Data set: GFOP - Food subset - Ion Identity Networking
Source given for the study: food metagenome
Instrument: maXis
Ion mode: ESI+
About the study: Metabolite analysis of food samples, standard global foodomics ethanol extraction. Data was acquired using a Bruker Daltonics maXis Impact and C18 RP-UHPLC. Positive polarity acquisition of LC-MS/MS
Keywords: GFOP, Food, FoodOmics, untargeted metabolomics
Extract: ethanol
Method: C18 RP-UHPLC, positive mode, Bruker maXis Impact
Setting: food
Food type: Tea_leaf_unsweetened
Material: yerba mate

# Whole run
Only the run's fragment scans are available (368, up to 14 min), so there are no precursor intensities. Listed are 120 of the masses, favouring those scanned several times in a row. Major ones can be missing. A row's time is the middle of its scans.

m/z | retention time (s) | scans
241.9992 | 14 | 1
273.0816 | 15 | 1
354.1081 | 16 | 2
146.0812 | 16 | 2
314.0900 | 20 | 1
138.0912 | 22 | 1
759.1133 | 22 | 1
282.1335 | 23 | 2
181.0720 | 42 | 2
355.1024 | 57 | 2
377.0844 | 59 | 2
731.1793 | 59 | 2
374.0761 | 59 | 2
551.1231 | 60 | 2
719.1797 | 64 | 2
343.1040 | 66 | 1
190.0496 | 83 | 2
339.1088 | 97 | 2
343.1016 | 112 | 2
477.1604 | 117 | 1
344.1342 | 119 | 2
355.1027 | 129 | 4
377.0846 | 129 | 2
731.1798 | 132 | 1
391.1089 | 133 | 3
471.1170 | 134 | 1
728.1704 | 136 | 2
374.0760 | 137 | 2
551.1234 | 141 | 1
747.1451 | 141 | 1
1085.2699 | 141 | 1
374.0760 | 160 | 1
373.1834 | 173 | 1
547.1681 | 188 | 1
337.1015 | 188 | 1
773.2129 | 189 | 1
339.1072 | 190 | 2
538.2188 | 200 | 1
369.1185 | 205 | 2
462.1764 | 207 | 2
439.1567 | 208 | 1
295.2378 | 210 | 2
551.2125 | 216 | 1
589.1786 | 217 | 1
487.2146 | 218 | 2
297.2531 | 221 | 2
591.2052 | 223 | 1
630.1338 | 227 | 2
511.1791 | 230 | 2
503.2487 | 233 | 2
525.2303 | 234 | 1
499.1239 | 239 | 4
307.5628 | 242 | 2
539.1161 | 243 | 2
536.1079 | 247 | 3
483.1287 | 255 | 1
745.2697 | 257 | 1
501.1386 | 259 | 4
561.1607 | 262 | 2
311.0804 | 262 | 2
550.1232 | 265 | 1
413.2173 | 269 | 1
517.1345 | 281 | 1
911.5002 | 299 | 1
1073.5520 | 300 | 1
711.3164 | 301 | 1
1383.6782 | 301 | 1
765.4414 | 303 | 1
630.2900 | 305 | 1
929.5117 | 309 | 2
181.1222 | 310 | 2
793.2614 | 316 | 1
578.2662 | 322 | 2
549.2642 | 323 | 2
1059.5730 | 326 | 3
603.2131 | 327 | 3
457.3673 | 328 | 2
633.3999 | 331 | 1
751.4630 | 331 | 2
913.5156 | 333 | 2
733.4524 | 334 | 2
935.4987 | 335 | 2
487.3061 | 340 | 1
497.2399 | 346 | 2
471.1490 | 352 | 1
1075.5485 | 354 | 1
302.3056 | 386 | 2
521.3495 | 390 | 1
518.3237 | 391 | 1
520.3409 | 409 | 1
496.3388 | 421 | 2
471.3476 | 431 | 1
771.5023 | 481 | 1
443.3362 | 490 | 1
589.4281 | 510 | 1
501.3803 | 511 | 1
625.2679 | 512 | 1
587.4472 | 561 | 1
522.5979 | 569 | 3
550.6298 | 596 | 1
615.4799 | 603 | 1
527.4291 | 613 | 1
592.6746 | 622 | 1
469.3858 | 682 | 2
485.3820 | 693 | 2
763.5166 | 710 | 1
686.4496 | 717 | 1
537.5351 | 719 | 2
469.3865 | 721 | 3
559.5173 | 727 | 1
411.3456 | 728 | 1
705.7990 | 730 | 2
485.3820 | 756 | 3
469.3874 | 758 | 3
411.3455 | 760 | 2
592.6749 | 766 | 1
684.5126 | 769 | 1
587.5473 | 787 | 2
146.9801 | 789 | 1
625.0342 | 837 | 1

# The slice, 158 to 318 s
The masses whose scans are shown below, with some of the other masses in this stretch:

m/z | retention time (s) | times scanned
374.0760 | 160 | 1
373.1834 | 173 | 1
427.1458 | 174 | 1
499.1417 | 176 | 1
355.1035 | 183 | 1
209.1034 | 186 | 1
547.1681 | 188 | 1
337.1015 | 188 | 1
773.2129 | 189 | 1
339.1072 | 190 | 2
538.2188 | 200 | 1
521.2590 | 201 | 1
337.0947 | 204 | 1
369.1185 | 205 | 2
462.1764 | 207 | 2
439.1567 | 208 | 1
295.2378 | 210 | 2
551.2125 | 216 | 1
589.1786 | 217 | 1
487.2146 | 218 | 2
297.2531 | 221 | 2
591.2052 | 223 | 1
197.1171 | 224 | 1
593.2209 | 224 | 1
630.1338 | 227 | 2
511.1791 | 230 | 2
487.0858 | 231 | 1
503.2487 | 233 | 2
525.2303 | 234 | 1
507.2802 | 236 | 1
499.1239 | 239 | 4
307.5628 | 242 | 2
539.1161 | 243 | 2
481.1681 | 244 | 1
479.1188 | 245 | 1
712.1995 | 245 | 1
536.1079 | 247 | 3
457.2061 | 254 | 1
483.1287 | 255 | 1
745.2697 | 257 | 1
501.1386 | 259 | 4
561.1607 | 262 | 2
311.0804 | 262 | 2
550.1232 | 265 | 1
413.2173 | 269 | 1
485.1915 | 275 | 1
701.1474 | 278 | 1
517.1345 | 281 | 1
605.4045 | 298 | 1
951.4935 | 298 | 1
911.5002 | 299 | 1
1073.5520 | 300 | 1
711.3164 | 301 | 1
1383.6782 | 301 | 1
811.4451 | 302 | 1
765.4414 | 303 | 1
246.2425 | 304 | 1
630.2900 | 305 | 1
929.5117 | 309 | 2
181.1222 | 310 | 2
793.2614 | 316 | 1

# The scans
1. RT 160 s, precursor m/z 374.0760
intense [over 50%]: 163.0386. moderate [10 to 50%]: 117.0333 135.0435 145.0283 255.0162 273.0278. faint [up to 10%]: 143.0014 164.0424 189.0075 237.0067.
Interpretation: Not annotated.

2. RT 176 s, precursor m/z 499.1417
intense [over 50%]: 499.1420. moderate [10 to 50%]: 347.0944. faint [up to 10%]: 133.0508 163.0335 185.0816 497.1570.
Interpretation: Tentative composition C20H28NaO13+. Estimated probability 0.82.
Peak formulas, by exact mass: 185.0816 C9H13O4+; 347.0944 C12H20NaO10+ (loss of C8H8O3); 499.1420 precursor

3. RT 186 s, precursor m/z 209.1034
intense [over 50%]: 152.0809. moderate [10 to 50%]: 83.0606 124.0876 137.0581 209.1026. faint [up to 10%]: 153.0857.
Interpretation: Ion formula C9H13N4O2+; adduct and structure open.

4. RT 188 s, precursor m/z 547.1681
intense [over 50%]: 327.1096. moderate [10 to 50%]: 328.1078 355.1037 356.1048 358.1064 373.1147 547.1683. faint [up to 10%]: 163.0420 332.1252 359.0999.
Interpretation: Candidate ion formulas, none certain: C25H31N4O6S2+ 0.08.

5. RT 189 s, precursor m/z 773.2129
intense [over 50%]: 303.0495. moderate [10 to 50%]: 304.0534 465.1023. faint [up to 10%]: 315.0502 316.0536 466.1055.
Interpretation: [M+H]+ of C33H40O21; a weak lead is CC1OC(OCC2OC(Oc3cc(O)c4c(=O)c(OC5OC(CO)C(O)C(O)C5O)c(-c5ccc(O)c(O)c5)oc4c3)C(O)C(O)C2O)C(O)C(O)C1O or something close to it. Estimated probability 0.53. Class: Flavonoids.
Peak formulas, by exact mass: 303.0495 C15H11O7+; 315.0502 C16H11O7+; 465.1023 C21H21O12+

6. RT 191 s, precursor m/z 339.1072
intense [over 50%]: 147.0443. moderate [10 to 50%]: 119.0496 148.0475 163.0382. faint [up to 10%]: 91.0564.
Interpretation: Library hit: 1,3,4-trihydroxy-5-[(E)-3-(4-hydroxyphenyl)prop-2-enoyl]oxycyclohexane-1-carboxylic acid; C16H18O8; [M+H]+; OC1(C(=O)O)CC(O)C(O)C(OC(=O)C=Cc2ccc(O)cc2)C1. The isomer 4-P-Coumaroylquinic acid (O=C(C=Cc1ccc(O)cc1)OC1C(O)CC(O)(C(=O)O)CC1O) fits about as well.
Peak formulas, by exact mass: 119.0496 C8H7O+; 147.0443 C9H7O2+ (loss of C7H12O6)

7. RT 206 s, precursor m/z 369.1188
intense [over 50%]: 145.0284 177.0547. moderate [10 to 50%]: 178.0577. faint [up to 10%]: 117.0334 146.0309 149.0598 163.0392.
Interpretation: [M+H]+ of C17H20O9: 3-O-Feruloylquinic acid, COc1cc(C=CC(=O)OC2CC(O)(C(=O)O)CC(O)C2O)ccc1O, or an isomer much like it. Estimated probability 0.97. Class: Organooxygen compounds.
Candidates for C17H20O9 [M+H]+, with the chance of each: 3-O-Feruloylquinic acid, COc1cc(C=CC(=O)OC2CC(O)(C(=O)O)CC(O)C2O)ccc1O, p=0.46; COc1ccc(C=CC(=O)OC2CC(O)(C(=O)O)CC(O)C2O)cc1O, p=0.08; 4-Feruloylquinic acid, COc1cc(C=CC(=O)OC2C(O)CC(O)(C(=O)O)CC2O)ccc1O, p=0.04; other, p=0.42
Peak formulas, by exact mass: 117.0334 C8H5O+; 145.0284 C9H5O2+; 149.0598 C9H9O2+; 177.0547 C10H9O3+ (loss of C7H12O6)

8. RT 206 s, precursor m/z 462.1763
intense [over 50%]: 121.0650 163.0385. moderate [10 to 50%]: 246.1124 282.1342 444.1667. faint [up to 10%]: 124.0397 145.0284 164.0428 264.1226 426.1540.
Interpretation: C23H28NO9+; most likely C23H27NO9 as [M+H]+. No structure assigned. Estimated probability 0.98. Class: Cinnamic acids and derivatives.
Peak formulas, by exact mass: 121.0650 C8H9O+; 124.0397 C6H6NO2+; 145.0284 C9H5O2+; 246.1124 C14H16NO3+; 264.1226 C14H18NO4+ (loss of C9H10O5); 282.1342 C14H20NO5+ (loss of C9H8O4); 426.1540 C23H24NO7+ (loss of 2 H2O); 444.1667 C23H26NO8+ (loss of H2O)

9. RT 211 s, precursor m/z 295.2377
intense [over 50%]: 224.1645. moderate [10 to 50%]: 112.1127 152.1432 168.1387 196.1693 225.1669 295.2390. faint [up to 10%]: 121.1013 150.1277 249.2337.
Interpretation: C17H31N2O2+; most likely C17H30N2O2 as [M+H]+. No structure assigned. Estimated probability 0.91.
Peak formulas, by exact mass: 112.1127 C7H14N+ (loss of C10H17NO2); 121.1013 C9H13+ (loss of C8H18N2O2); 150.1277 C10H16N+ (loss of C7H15NO2); 152.1432 C10H18N+ (loss of C7H13NO2); 168.1387 C10H18NO+ (loss of C7H13NO); 196.1693 C12H22NO+ (loss of C5H9NO); 224.1645 C13H22NO2+ (loss of C4H9N); 249.2337 C16H29N2+ (loss of CH2O2); 295.2390 precursor

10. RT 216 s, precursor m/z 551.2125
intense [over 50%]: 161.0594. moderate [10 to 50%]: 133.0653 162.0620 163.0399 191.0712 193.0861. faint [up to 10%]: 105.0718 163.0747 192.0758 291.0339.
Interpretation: Ion formula C27H35O12+; adduct and structure open. Estimated probability 1.00.
Peak formulas, by exact mass: 133.0653 C9H9O+; 161.0594 C10H9O2+; 163.0747 C10H11O2+; 191.0712 C11H11O3+; 193.0861 C11H13O3+; 291.0339 C10H11O10+

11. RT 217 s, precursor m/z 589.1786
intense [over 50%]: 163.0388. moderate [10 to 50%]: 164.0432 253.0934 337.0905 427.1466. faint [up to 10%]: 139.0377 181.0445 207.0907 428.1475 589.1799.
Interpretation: Level 4: C25H23F3N8O6 | [M+H]+.
Peak formulas, by exact mass: 253.0934 C10H13N4O4+; 589.1799 precursor

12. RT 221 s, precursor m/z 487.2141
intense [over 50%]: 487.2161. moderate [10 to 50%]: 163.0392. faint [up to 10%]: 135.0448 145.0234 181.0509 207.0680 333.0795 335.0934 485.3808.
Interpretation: C21H36NaO11+; most likely C21H36O11 as [M+Na]+. No structure assigned. A better scan would help confirm this. Estimated probability 0.92.
Peak formulas, by exact mass: 135.0448 C8H7O2+; 333.0795 C11H18NaO10+ (loss of C10H18O); 487.2161 precursor

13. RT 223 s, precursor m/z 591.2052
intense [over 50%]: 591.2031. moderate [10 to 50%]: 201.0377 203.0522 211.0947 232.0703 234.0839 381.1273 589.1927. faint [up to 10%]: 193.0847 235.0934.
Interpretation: [M+Na]+ of C27H36O13; a weak lead is Guaiacylglycerol beta-sinapyl ether 7-O-glucoside, COc1cc(C(OC2OC(CO)C(O)C(O)C2O)C(CO)Oc2c(OC)cc(C=CCO)cc2OC)ccc1O or something close to it. Estimated probability 0.50.
Candidates for C27H36O13 [M+Na]+, with the chance of each: Guaiacylglycerol beta-sinapyl ether 7-O-glucoside, COc1cc(C(OC2OC(CO)C(O)C(O)C2O)C(CO)Oc2c(OC)cc(C=CCO)cc2OC)ccc1O, p=0.20; other, p=0.80
Peak formulas, by exact mass: 201.0377 C6H10NaO6+; 203.0522 C6H12NaO6+; 211.0947 C9H16NaO4+; 232.0703 C11H13NaO4+•; 235.0934 C11H16NaO4+; 591.2031 precursor

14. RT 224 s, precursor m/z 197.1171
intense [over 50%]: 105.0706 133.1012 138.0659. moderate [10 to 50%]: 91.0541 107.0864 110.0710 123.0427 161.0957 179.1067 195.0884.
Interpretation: Ion formula C11H17O3+; adduct and structure open. Estimated probability 1.00.
Peak formulas, by exact mass: 91.0541 C7H7+ (loss of C4H10O3); 105.0706 C8H9+ (loss of C3H8O3); 107.0864 C8H11+ (loss of C3H6O3); 133.1012 C10H13+ (loss of CH2O2 + H2O); 161.0957 C11H13O+ (loss of 2 H2O); 179.1067 C11H15O2+ (loss of H2O)

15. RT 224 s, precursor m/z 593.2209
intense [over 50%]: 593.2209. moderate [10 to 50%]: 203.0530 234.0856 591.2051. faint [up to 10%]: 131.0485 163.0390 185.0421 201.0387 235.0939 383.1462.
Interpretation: [M+Na]+ of C27H38O13; a weak lead is Rourinoside, COc1cc(C(OC2OC(CO)C(O)C(O)C2O)C(CO)Oc2c(OC)cc(CCCO)cc2OC)ccc1O or something close to it. Estimated probability 0.52. Class: Lignan glycosides.
Candidates for C27H38O13 [M+Na]+, with the chance of each: Rourinoside, COc1cc(C(OC2OC(CO)C(O)C(O)C2O)C(CO)Oc2c(OC)cc(CCCO)cc2OC)ccc1O, p=0.42; other, p=0.58
Peak formulas, by exact mass: 131.0485 C9H7O+; 185.0421 C6H10NaO5+; 201.0387 C8H9O6+; 203.0530 C6H12NaO6+; 234.0856 C11H15NaO4+•; 235.0939 C11H16NaO4+; 383.1462 C20H24NaO6+; 593.2209 precursor

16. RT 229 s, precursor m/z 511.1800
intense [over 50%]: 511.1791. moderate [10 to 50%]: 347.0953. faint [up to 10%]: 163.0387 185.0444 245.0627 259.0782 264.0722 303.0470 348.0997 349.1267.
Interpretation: Tentative composition C22H32NaO12+. Estimated probability 0.67.
Peak formulas, by exact mass: 185.0444 C8H9O5+; 245.0627 C8H14NaO7+; 259.0782 C9H16NaO7+; 303.0470 C13H12NaO7+; 347.0953 C12H20NaO10+ (loss of C10H12O2); 349.1267 C16H22NaO7+ (loss of C6H10O5); 511.1791 precursor

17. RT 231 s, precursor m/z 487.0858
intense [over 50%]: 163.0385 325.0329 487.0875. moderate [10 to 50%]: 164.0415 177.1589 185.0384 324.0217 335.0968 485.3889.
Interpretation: Tentative composition C21H20NaO12+. A better scan would help confirm this. Estimated probability 0.52.
Peak formulas, by exact mass: 325.0329 C15H10NaO7+ (loss of C6H10O5); 487.0875 precursor

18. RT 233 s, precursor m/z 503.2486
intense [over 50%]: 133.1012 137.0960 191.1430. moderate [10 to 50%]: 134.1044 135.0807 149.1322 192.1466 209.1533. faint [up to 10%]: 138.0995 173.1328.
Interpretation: Ion formula C24H39O11+; adduct and structure open. Estimated probability 1.00. Class: Fatty Acyls.
Peak formulas, by exact mass: 133.1012 C10H13+; 135.0807 C9H11O+; 137.0960 C9H13O+; 149.1322 C11H17+; 173.1328 C13H17+; 191.1430 C13H19O+; 209.1533 C13H21O2+

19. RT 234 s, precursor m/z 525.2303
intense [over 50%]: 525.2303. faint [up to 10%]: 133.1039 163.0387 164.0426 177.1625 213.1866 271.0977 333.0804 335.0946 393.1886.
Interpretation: C24H38NaO11+; most likely C24H38O11 as [M+Na]+. No structure assigned. Estimated probability 0.93. Class: Fatty Acyls. This ion alone may not settle the call.
Peak formulas, by exact mass: 271.0977 C16H15O4+; 333.0804 C11H18NaO10+ (loss of C13H20O); 335.0946 C11H20NaO10+ (loss of C13H18O); 393.1886 C19H30NaO7+ (loss of C5H8O4); 525.2303 precursor

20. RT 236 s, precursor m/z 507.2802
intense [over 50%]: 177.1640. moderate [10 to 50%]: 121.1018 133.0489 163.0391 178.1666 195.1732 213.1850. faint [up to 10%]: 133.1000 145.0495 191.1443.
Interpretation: Ion formula C24H43O11+; adduct and structure open. Estimated probability 1.00.
Peak formulas, by exact mass: 121.1018 C9H13+; 133.0489 C5H9O4+; 145.0495 C6H9O4+; 177.1640 C13H21+; 213.1850 C13H25O2+

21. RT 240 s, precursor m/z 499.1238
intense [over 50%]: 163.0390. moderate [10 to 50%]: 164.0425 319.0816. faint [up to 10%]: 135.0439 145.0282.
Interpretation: Level 2: Isochlorogenic acid A | C25H24O12 | [M+H-H2O]+ | C(=O)(C=Cc1ccc(O)c(O)c1)OC1CC(O)(C(=O)O)CC(OC(=O)C=Cc2ccc(O)c(O)c2)C1O The spectrum does not separate it from Cynarin (O=C(C=Cc1ccc(O)c(O)c1)OC1CC(OC(=O)C=Cc2ccc(O)c(O)c2)(C(=O)O)CC(O)C1O).
Peak formulas, by exact mass: 135.0439 C8H7O2+; 145.0282 C9H5O2+; 319.0816 C16H15O7+ (loss of C9H8O4)

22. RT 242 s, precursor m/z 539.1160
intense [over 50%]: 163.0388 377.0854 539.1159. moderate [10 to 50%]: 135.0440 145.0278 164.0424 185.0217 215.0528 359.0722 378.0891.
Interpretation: [M+Na]+ of C25H24O12: Isochlorogenic acid A, O=C(C=Cc1ccc(O)c(O)c1)OC1CC(O)(C(=O)O)CC(OC(=O)C=Cc2ccc(O)c(O)c2)C1O, or an isomer much like it. Estimated probability 0.97.
Candidates for C25H24O12 [M+Na]+, with the chance of each: Isochlorogenic acid A, O=C(C=Cc1ccc(O)c(O)c1)OC1CC(O)(C(=O)O)CC(OC(=O)C=Cc2ccc(O)c(O)c2)C1O, p=0.28; O=C(C=Cc1ccc(O)c(O)c1)OC1CC(OC(=O)C=Cc2ccc(O)c(O)c2)C(O)C(O)(C(=O)O)C1, p=0.12; 1,4-Dicaffeoylquinic acid, O=C(C=Cc1ccc(O)c(O)c1)OC1C(O)CC(OC(=O)C=Cc2ccc(O)c(O)c2)(C(=O)O)CC1O, p=0.09; O=C(C=Cc1ccc(O)c(O)c1)OC1CCC(OC(=O)C=Cc2ccc(O)c(O)c2)(C(=O)O)C(O)C1O, p=0.06; O=C(C=Cc1ccc(O)c(O)c1)OC1CC(O)(C(=O)O)CC(O)C1OC(=O)C=Cc1cccc(O)c1O, p=0.05; other, p=0.40
Peak formulas, by exact mass: 135.0440 C8H7O2+; 145.0278 C9H5O2+; 185.0217 C9H6NaO3+; 215.0528 C7H12NaO6+; 377.0854 C16H18NaO9+ (loss of C9H6O3); 539.1159 precursor

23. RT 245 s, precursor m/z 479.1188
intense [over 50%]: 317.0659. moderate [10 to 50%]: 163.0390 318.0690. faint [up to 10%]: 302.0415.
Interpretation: Ion formula C22H23O12+; adduct and structure open. Estimated probability 1.00. Class: Flavonoids.
Peak formulas, by exact mass: 317.0659 C16H13O7+ (loss of C6H10O5)

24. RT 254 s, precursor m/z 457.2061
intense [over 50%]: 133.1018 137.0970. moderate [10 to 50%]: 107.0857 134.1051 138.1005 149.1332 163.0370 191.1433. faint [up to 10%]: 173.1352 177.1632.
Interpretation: Ion formula C22H33O10+; adduct and structure open. Estimated probability 0.98. Class: Fatty Acyls.
Peak formulas, by exact mass: 107.0857 C8H11+; 133.1018 C10H13+; 137.0970 C9H13O+; 149.1332 C11H17+; 177.1632 C13H21+; 191.1433 C13H19O+

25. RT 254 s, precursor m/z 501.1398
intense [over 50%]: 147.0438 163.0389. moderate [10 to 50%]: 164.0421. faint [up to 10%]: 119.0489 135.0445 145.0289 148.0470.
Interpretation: Ion formula C25H25O11+; adduct and structure open. Estimated probability 1.00. Class: Organooxygen compounds.
Peak formulas, by exact mass: 135.0445 C8H7O2+; 145.0289 C9H5O2+; 147.0438 C9H7O2+

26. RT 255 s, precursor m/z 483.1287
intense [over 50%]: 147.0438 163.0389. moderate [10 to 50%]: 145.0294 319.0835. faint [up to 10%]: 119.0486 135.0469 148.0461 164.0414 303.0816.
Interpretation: Ion formula C25H23O10+; adduct and structure open. Estimated probability 1.00.
Peak formulas, by exact mass: 119.0486 C8H7O+; 145.0294 C9H5O2+; 147.0438 C9H7O2+

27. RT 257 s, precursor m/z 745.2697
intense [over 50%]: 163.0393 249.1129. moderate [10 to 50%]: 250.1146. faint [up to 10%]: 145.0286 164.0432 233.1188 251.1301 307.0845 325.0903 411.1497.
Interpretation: C37H45O16+; most likely C37H44O16 as [M+H]+. No structure assigned. Estimated probability 0.73.
Peak formulas, by exact mass: 145.0286 C9H5O2+; 249.1129 C14H17O4+; 411.1497 C16H27O12+

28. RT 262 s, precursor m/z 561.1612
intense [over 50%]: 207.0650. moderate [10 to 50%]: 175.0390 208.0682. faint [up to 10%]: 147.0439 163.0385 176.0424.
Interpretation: Ion formula C27H29O13+; adduct and structure open. Estimated probability 1.00. Class: Organooxygen compounds.
Peak formulas, by exact mass: 147.0439 C9H7O2+; 175.0390 C10H7O3+; 207.0650 C11H11O4+

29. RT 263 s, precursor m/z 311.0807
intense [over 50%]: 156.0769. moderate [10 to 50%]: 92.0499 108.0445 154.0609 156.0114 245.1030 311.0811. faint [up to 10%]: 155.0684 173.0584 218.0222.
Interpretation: [M+H]+ of C12H14N4O4S, probably Sulfadimethoxine, COc1cc(NS(=O)(=O)c2ccc(N)cc2)nc(OC)n1. Estimated probability 0.79. Class: Benzene and substituted derivatives.
Candidates for C12H14N4O4S [M+H]+, with the chance of each: Sulfadimethoxine, COc1cc(NS(=O)(=O)c2ccc(N)cc2)nc(OC)n1, p=0.79; sulphamoprine, COc1cc(OC)nc(NS(=O)(=O)c2ccc(N)cc2)n1, p=0.09; Sulfadoxine, COc1ncnc(NS(=O)(=O)c2ccc(N)cc2)c1OC, p=0.05; other, p=0.07
Peak formulas, by exact mass: 92.0499 C6H6N+; 108.0445 C6H6NO+; 154.0609 C6H8N3O2+ (loss of C6H7NO2S); 156.0114 C6H6NO2S+ (loss of C6H9N3O2); 156.0769 C6H10N3O2+ (loss of C6H5NO2S); 218.0222 C6H8N3O4S+ (loss of C6H7N); 245.1030 C12H13N4O2+ (loss of H2O2S); 311.0811 precursor

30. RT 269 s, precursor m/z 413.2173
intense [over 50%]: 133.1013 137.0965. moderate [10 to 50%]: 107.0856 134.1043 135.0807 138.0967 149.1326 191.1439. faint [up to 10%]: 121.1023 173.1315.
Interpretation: C21H33O8+; most likely C21H32O8 as [M+H]+. No structure assigned. Estimated probability 0.98. Class: Fatty Acyls.
Candidates for C21H32O8 [M+H]+, with the chance of each: CC(=O)OCC1OC(OC(C)C=CC2C(C)=CC(=O)CC2(C)C)C(O)C(O)C1O, p=0.22; other, p=0.78
Peak formulas, by exact mass: 107.0856 C8H11+; 121.1023 C9H13+; 133.1013 C10H13+; 135.0807 C9H11O+; 137.0965 C9H13O+; 149.1326 C11H17+; 191.1439 C13H19O+

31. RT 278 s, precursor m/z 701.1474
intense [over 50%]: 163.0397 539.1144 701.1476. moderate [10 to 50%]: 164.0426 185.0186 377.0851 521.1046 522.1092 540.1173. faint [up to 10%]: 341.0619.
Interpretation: [M+Na]+ of C34H30O15; best candidate, uncertain: 3,4,5-tricaffeoylquinic acid, O=C(C=Cc1ccc(O)c(O)c1)OC1CC(O)(C(=O)O)CC(OC(=O)C=Cc2ccc(O)c(O)c2)C1OC(=O)C=Cc1ccc(O)c(O)c1. Estimated probability 0.51. Class: Organooxygen compounds.
Candidates for C34H30O15 [M+Na]+, with the chance of each: 3,4,5-tricaffeoylquinic acid, O=C(C=Cc1ccc(O)c(O)c1)OC1CC(O)(C(=O)O)CC(OC(=O)C=Cc2ccc(O)c(O)c2)C1OC(=O)C=Cc1ccc(O)c(O)c1, p=0.51; 1,3,5-Tricaffeoylquinic acid, O=C(C=Cc1ccc(O)c(O)c1)OC1CC(OC(=O)C=Cc2ccc(O)c(O)c2)(C(=O)O)CC(OC(=O)C=Cc2ccc(O)c(O)c2)C1O, p=0.11; O=C(C=Cc1ccc(O)c(O)c1)OC1CC(OC(=O)C=Cc2ccc(O)c(O)c2)(C(=O)O)CC(O)C1OC(=O)C=Cc1ccc(O)c(O)c1, p=0.05; O=C(C=Cc1ccc(O)c(O)c1)OC1CCC(O)(C(=O)O)C(OC(=O)C=Cc2ccc(O)c(O)c2)C1OC(=O)C=Cc1ccc(O)c(O)c1, p=0.05; other, p=0.28
Peak formulas, by exact mass: 377.0851 C16H18NaO9+; 521.1046 C25H22NaO11+ (loss of C9H8O4); 539.1144 C25H24NaO12+ (loss of C9H6O3); 701.1476 precursor

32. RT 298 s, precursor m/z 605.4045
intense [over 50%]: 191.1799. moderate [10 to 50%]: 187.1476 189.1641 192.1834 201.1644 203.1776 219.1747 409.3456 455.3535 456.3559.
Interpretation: [M+H]+ of C35H56O8; probably ziyuglycoside II, CC1CCC2(C(=O)O)CCC3(C)C(=CCC4C5(C)CCC(OC6OCC(O)C(O)C6O)C(C)(C)C5CCC43C)C2C1(C)O or a near isomer. Estimated probability 0.79. Class: Prenol lipids.
Candidates for C35H56O8 [M+H]+, with the chance of each: ziyuglycoside II, CC1CCC2(C(=O)O)CCC3(C)C(=CCC4C5(C)CCC(OC6OCC(O)C(O)C6O)C(C)(C)C5CCC43C)C2C1(C)O, p=0.18; CC1(C)CCC2(C(=O)O)CCC3(C)C(=CCC4C5(C)CCC(OC6OCC(O)C(O)C6O)C(C)(C)C5CCC43C)C2C1O, p=0.07; other, p=0.75
Peak formulas, by exact mass: 187.1476 C14H19+; 189.1641 C14H21+; 191.1799 C14H23+; 201.1644 C15H21+; 219.1747 C15H23O+; 409.3456 C29H45O+ (loss of C6H12O7); 455.3535 C30H47O3+ (loss of C5H10O5)

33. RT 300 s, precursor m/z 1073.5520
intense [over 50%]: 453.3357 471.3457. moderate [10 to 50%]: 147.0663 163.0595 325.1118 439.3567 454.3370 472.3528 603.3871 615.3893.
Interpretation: [M+H]+ of C53H84O22; a weak lead is CC1OC(OC2C(CO)OC(OCC3OC(OC(=O)C45CCC(C)(C)CC4C4=CCC6C7(C)CCC(OC8OCC(O)C(O)C8O)C(C)(C=O)C7CCC6(C)C4(C)CC5)C(O)C(O)C3O)C(O)C2O)C(O)C(O)C1O or something close to it. Estimated probability 0.51.
Candidates for C53H84O22 [M+H]+, with the chance of each: CC1OC(OC2C(CO)OC(OCC3OC(OC(=O)C45CCC(C)(C)CC4C4=CCC6C7(C)CCC(OC8OCC(O)C(O)C8O)C(C)(C=O)C7CCC6(C)C4(C)CC5)C(O)C(O)C3O)C(O)C2O)C(O)C(O)C1O, p=0.07; CC1OC(OC2C(CO)OC(OCC3OC(OC(=O)C45CCC(C)(C=O)CC4C4=CCC6C7(C)CCC(OC8OCC(O)C(O)C8O)C(C)(C)C7CCC6(C)C4(C)CC5)C(O)C(O)C3O)C(O)C2O)C(O)C(O)C1O, p=0.05; other, p=0.88
Peak formulas, by exact mass: 147.0663 C6H11O4+; 163.0595 C6H11O5+; 439.3567 C30H47O2+; 453.3357 C30H45O3+; 471.3457 C30H47O4+; 615.3893 C36H55O8+

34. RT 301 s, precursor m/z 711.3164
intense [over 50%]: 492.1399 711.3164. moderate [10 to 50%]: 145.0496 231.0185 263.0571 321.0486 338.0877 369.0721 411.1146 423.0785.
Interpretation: Unknown.

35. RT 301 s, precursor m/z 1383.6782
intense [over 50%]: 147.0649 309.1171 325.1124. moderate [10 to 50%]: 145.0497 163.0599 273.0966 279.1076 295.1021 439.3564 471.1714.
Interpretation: [M+H]+ of C65H106O31; a weak lead is CC1OC(OC2C(OC3CCC4(C)C(CCC5(C)C4CC=C4C6CC(C)(C)CCC6(C(=O)OC6OC(COC7OC(CO)C(O)C(O)C7O)C(O)C(O)C6O)CCC45C)C3(C)C)OCC(O)C2O)C(O)C(OC2OC(CO)C(OC3OC(CO)C(O)C(O)C3O)C(O)C2O)C1O or something close to it. Estimated probability 0.52.
Candidates for C65H106O31 [M+H]+, with the chance of each: CC1OC(OC2C(OC3CCC4(C)C(CCC5(C)C4CC=C4C6CC(C)(C)CCC6(C(=O)OC6OC(COC7OC(CO)C(O)C(O)C7O)C(O)C(O)C6O)CCC45C)C3(C)C)OCC(O)C2O)C(O)C(OC2OC(CO)C(OC3OC(CO)C(O)C(O)C3O)C(O)C2O)C1O, p=0.06; CC1OC(OC2C(CO)OC(OCC3OC(OC(=O)C45CCC(C)(C)CC4C4=CCC6C7(C)CCC(OC8OCC(OC9OC(CO)C(O)C(O)C9O)C(O)C8OC8OC(CO)C(O)C(O)C8O)C(C)(C)C7CCC6(C)C4(C)CC5)C(O)C(O)C3O)C(O)C2O)C(O)C(O)C1O, p=0.05; other, p=0.89
Peak formulas, by exact mass: 145.0497 C6H9O4+; 147.0649 C6H11O4+; 163.0599 C6H11O5+; 273.0966 C12H17O7+; 279.1076 C11H19O8+; 295.1021 C11H19O9+; 309.1171 C12H21O9+; 325.1124 C12H21O10+; 439.3564 C30H47O2+; 471.1714 C18H31O14+

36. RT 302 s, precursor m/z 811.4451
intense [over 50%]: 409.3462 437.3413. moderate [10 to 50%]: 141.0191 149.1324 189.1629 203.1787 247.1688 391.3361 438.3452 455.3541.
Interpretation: C42H67O15+; most likely C42H66O15 as [M+H]+. No structure assigned. Estimated probability 0.95. Class: Prenol lipids.
Peak formulas, by exact mass: 141.0191 C6H5O4+; 149.1324 C11H17+; 203.1787 C15H23+; 247.1688 C16H23O2+; 391.3361 C29H43+; 409.3462 C29H45O+; 437.3413 C30H45O2+; 455.3541 C30H47O3+

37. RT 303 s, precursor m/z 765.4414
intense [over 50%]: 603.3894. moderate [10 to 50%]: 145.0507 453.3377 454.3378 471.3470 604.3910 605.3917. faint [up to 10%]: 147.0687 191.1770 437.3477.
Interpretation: Precursor loses C6H10O5 to 603.3894. Small ions: 145.0507 C7H5N4+.

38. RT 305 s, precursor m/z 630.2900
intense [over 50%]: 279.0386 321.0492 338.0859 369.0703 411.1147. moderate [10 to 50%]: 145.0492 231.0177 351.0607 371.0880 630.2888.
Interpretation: Not annotated.

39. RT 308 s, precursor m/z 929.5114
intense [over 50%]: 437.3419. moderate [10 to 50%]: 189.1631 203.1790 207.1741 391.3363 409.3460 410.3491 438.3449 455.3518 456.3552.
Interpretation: C47H77O18+; most likely C47H76O18 as [M+H]+. No structure assigned. Estimated probability 0.96. Class: Prenol lipids.
Candidates for C47H76O18 [M+H]+, with the chance of each: Medicoside F, CC1(C)CCC2(C(=O)OC3OC(CO)C(O)C(O)C3O)CCC3(C)C(=CCC4C5(C)CCC(OC6OCC(O)C(O)C6OC6OC(CO)C(O)C(O)C6O)C(C)(CO)C5CCC43C)C2C1, p=0.04; CC1(C)CCC2(C(=O)O)CCC3(C)C(=CCC4C5(C)CCC(OC6OCC(O)C(O)C6OC6OC(CO)C(O)C(OC7OC(CO)C(O)C(O)C7O)C6O)C(C)(CO)C5CCC43C)C2C1, p=0.04; CC1(C)CCC2(C(=O)O)CCC3(C)C(=CCC4C5(C)CCC(OC6OCC(OC7OC(CO)C(OC8OC(CO)C(O)C(O)C8O)C(O)C7O)C(O)C6O)C(C)(CO)C5CCC43C)C2C1, p=0.04; other, p=0.88
Peak formulas, by exact mass: 189.1631 C14H21+; 203.1790 C15H23+; 207.1741 C14H23O+; 391.3363 C29H43+; 409.3460 C29H45O+; 437.3419 C30H45O2+; 455.3518 C30H47O3+

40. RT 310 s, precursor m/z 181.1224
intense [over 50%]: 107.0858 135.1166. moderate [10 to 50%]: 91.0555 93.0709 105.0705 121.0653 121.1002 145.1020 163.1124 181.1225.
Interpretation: [M+H]+ of C11H16O2, probably Dihydroactinidiolide, CC1(C)CCCC2(C)OC(=O)C=C12. Estimated probability 0.79. Class: Benzofurans.
Candidates for C11H16O2 [M+H]+, with the chance of each: Dihydroactinidiolide, CC1(C)CCCC2(C)OC(=O)C=C12, p=0.79; other, p=0.21
Peak formulas, by exact mass: 93.0709 C7H9+ (loss of C4H8O2); 105.0705 C8H9+ (loss of C3H8O2); 107.0858 C8H11+ (loss of C3H6O2); 121.0653 C8H9O+ (loss of C3H8O); 135.1166 C10H15+ (loss of CH2O2); 145.1020 C11H13+ (loss of 2 H2O); 163.1124 C11H15O+ (loss of H2O); 181.1225 precursor

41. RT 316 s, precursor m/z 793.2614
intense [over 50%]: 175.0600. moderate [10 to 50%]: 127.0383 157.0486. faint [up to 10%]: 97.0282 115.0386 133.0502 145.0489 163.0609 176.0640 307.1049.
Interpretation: Tentative composition C30H49O24+. Estimated probability 0.70.
Peak formulas, by exact mass: 97.0282 C5H5O2+; 115.0386 C5H7O3+; 127.0383 C6H7O3+; 133.0502 C5H9O4+; 145.0489 C6H9O4+; 163.0609 C6H11O5+; 175.0600 C7H11O5+

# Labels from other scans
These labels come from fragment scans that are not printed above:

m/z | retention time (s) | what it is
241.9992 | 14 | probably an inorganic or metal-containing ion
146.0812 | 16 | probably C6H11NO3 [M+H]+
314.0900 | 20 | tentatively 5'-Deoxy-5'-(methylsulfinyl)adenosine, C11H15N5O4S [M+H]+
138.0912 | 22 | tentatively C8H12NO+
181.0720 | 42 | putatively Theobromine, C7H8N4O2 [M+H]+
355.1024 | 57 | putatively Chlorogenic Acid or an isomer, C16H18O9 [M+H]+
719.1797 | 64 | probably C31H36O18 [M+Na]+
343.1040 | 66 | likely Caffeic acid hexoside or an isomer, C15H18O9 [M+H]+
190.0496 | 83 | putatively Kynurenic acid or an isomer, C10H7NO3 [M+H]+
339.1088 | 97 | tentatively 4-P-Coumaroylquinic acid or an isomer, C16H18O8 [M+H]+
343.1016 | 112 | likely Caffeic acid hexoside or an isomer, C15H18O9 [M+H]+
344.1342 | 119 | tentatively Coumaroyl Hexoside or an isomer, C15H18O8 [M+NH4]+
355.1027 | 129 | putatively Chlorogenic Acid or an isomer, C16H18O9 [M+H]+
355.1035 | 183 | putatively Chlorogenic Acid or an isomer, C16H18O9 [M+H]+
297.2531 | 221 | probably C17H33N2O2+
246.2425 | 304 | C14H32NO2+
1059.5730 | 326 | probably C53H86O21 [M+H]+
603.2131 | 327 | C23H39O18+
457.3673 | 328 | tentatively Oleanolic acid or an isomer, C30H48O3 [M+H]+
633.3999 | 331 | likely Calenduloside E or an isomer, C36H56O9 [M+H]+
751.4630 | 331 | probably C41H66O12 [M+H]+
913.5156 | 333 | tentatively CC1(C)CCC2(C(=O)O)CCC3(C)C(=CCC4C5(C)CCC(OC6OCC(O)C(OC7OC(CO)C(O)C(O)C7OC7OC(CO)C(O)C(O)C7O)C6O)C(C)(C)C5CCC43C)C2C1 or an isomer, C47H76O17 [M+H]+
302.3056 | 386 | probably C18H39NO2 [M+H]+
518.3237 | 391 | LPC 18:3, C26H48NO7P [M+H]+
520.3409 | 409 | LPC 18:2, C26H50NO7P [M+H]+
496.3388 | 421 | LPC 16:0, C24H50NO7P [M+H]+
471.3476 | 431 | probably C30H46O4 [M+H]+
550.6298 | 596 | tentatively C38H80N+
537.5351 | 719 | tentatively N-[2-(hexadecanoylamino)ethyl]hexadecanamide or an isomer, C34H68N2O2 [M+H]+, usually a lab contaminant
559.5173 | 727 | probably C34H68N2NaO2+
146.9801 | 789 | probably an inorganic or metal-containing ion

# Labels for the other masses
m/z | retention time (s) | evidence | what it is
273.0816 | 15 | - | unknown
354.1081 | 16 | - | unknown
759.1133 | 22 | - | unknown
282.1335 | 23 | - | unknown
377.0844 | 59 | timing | probably [M+Na]+ of the molecule that gives 355.1024 (putatively Chlorogenic Acid or an isomer)
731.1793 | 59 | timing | probably [2M+Na]+ of the molecule that gives 355.1024 (putatively Chlorogenic Acid or an isomer)
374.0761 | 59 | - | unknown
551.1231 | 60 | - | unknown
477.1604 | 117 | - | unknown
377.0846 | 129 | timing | probably [M+Na]+ of the molecule that gives 355.1027 (putatively Chlorogenic Acid or an isomer)
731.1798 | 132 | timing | probably [2M+Na]+ of the molecule that gives 355.1027 (putatively Chlorogenic Acid or an isomer)
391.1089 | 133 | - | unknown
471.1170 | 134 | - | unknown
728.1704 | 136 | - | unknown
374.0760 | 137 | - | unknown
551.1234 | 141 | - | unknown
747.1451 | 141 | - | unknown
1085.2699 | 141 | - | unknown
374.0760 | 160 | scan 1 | unknown
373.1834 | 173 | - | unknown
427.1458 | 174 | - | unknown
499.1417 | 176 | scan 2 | tentatively C20H28NaO13+
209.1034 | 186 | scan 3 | probably C9H13N4O2+
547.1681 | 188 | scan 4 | unknown
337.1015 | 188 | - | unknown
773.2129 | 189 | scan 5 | tentatively CC1OC(OCC2OC(Oc3cc(O)c4c(=O)c(OC5OC(CO)C(O)C(O)C5O)c(-c5ccc(O)c(O)c5)oc4c3)C(O)C(O)C2O)C(O)C(O)C1O or an isomer, C33H40O21 [M+H]+
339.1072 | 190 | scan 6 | putatively 1,3,4-trihydroxy-5-[(E)-3-(4-hydroxyphenyl)prop-2-enoyl]oxycyclohexane-1-carboxylic acid or an isomer, C16H18O8 [M+H]+
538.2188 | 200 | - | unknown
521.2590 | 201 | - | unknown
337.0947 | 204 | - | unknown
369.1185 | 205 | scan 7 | 3-O-Feruloylquinic acid or an isomer, C17H20O9 [M+H]+
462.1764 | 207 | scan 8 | probably C23H27NO9 [M+H]+
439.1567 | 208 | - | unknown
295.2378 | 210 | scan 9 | probably C17H30N2O2 [M+H]+
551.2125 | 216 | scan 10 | C27H35O12+
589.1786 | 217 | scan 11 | probably C25H23F3N8O6 [M+H]+
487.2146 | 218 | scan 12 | probably C21H36O11 [M+Na]+
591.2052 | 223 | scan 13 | tentatively Guaiacylglycerol beta-sinapyl ether 7-O-glucoside or an isomer, C27H36O13 [M+Na]+
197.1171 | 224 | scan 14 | C11H17O3+
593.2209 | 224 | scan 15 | tentatively Rourinoside or an isomer, C27H38O13 [M+Na]+
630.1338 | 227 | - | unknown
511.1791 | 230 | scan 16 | tentatively C22H32NaO12+
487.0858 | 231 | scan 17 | tentatively C21H20NaO12+
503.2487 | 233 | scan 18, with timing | probably [M+H]+ of the molecule that gives 525.2303 (C24H38O11)
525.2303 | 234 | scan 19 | probably C24H38O11 [M+Na]+
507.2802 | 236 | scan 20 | C24H43O11+
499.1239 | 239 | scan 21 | putatively Isochlorogenic acid A or an isomer, C25H24O12 [M+H-H2O]+
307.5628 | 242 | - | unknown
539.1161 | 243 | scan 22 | Isochlorogenic acid A or an isomer, C25H24O12 [M+Na]+
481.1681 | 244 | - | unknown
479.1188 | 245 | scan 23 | C22H23O12+
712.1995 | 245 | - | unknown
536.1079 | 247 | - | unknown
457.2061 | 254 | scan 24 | C22H33O10+
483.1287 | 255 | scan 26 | C25H23O10+
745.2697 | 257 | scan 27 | probably C37H44O16 [M+H]+
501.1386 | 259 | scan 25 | C25H25O11+
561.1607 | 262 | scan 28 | C27H29O13+
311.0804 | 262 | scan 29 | likely Sulfadimethoxine, C12H14N4O4S [M+H]+, often an added standard
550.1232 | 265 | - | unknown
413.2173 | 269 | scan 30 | probably C21H32O8 [M+H]+
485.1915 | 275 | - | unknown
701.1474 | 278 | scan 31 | tentatively 3,4,5-tricaffeoylquinic acid, C34H30O15 [M+Na]+
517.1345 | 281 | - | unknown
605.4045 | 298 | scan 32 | likely ziyuglycoside II or an isomer, C35H56O8 [M+H]+
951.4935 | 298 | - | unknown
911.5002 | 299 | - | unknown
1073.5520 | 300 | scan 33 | tentatively CC1OC(OC2C(CO)OC(OCC3OC(OC(=O)C45CCC(C)(C)CC4C4=CCC6C7(C)CCC(OC8OCC(O)C(O)C8O)C(C)(C=O)C7CCC6(C)C4(C)CC5)C(O)C(O)C3O)C(O)C2O)C(O)C(O)C1O or an isomer, C53H84O22 [M+H]+
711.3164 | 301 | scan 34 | unknown
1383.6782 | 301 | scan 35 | tentatively CC1OC(OC2C(OC3CCC4(C)C(CCC5(C)C4CC=C4C6CC(C)(C)CCC6(C(=O)OC6OC(COC7OC(CO)C(O)C(O)C7O)C(O)C(O)C6O)CCC45C)C3(C)C)OCC(O)C2O)C(O)C(OC2OC(CO)C(OC3OC(CO)C(O)C(O)C3O)C(O)C2O)C1O or an isomer, C65H106O31 [M+H]+
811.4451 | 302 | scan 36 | probably C42H66O15 [M+H]+
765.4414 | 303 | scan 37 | unknown
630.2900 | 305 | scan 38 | unknown
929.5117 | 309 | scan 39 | probably C47H76O18 [M+H]+
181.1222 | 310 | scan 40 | likely Dihydroactinidiolide, C11H16O2 [M+H]+
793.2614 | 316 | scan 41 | tentatively C30H49O24+
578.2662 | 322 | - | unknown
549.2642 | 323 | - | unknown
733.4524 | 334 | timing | probably [M+H-H2O]+ of the molecule that gives 751.4630 (C41H66O12)
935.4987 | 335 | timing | probably [M+Na]+ of the molecule that gives 913.5156 (C47H76O17)
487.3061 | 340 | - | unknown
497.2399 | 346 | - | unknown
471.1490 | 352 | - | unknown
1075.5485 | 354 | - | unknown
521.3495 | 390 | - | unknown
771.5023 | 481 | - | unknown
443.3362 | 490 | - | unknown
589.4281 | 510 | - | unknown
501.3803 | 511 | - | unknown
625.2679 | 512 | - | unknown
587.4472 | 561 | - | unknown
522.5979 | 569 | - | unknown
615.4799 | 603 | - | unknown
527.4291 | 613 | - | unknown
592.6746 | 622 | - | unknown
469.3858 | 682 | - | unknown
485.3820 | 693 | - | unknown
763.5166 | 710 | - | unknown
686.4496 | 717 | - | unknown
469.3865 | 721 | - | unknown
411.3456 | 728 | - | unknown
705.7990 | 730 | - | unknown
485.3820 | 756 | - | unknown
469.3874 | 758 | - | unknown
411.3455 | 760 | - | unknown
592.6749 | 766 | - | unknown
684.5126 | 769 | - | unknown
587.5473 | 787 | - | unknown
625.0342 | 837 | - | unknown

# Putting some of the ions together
- At 57 s, 3 masses probably come from one molecule, putatively Chlorogenic Acid or an isomer (C16H18O9): 355.1024 [M+H]+, 377.0844 [M+Na]+ and 731.1793 [2M+Na]+.
- At 129 s, 3 masses probably come from one molecule, putatively Chlorogenic Acid or an isomer (C16H18O9): 355.1027 [M+H]+, 377.0846 [M+Na]+ and 731.1798 [2M+Na]+.
- At 234 s, 2 masses probably come from one molecule, C24H38O11: 525.2303 [M+Na]+ and 503.2487 [M+H]+.
- At 331 s, 2 masses probably come from one molecule, C41H66O12: 751.4630 [M+H]+ and 733.4524 [M+H-H2O]+.
- At 333 s, 2 masses probably come from one molecule, tentatively CC1(C)CCC2(C(=O)O)CCC3(C)C(=CCC4C5(C)CCC(OC6OCC(O)C(OC7OC(CO)C(O)C(O)C7OC7OC(CO)C(O)C(O)C7O)C6O)C(C)(C)C5CCC43C)C2C1 or an isomer (C47H76O17): 913.5156 [M+H]+ and 935.4987 [M+Na]+.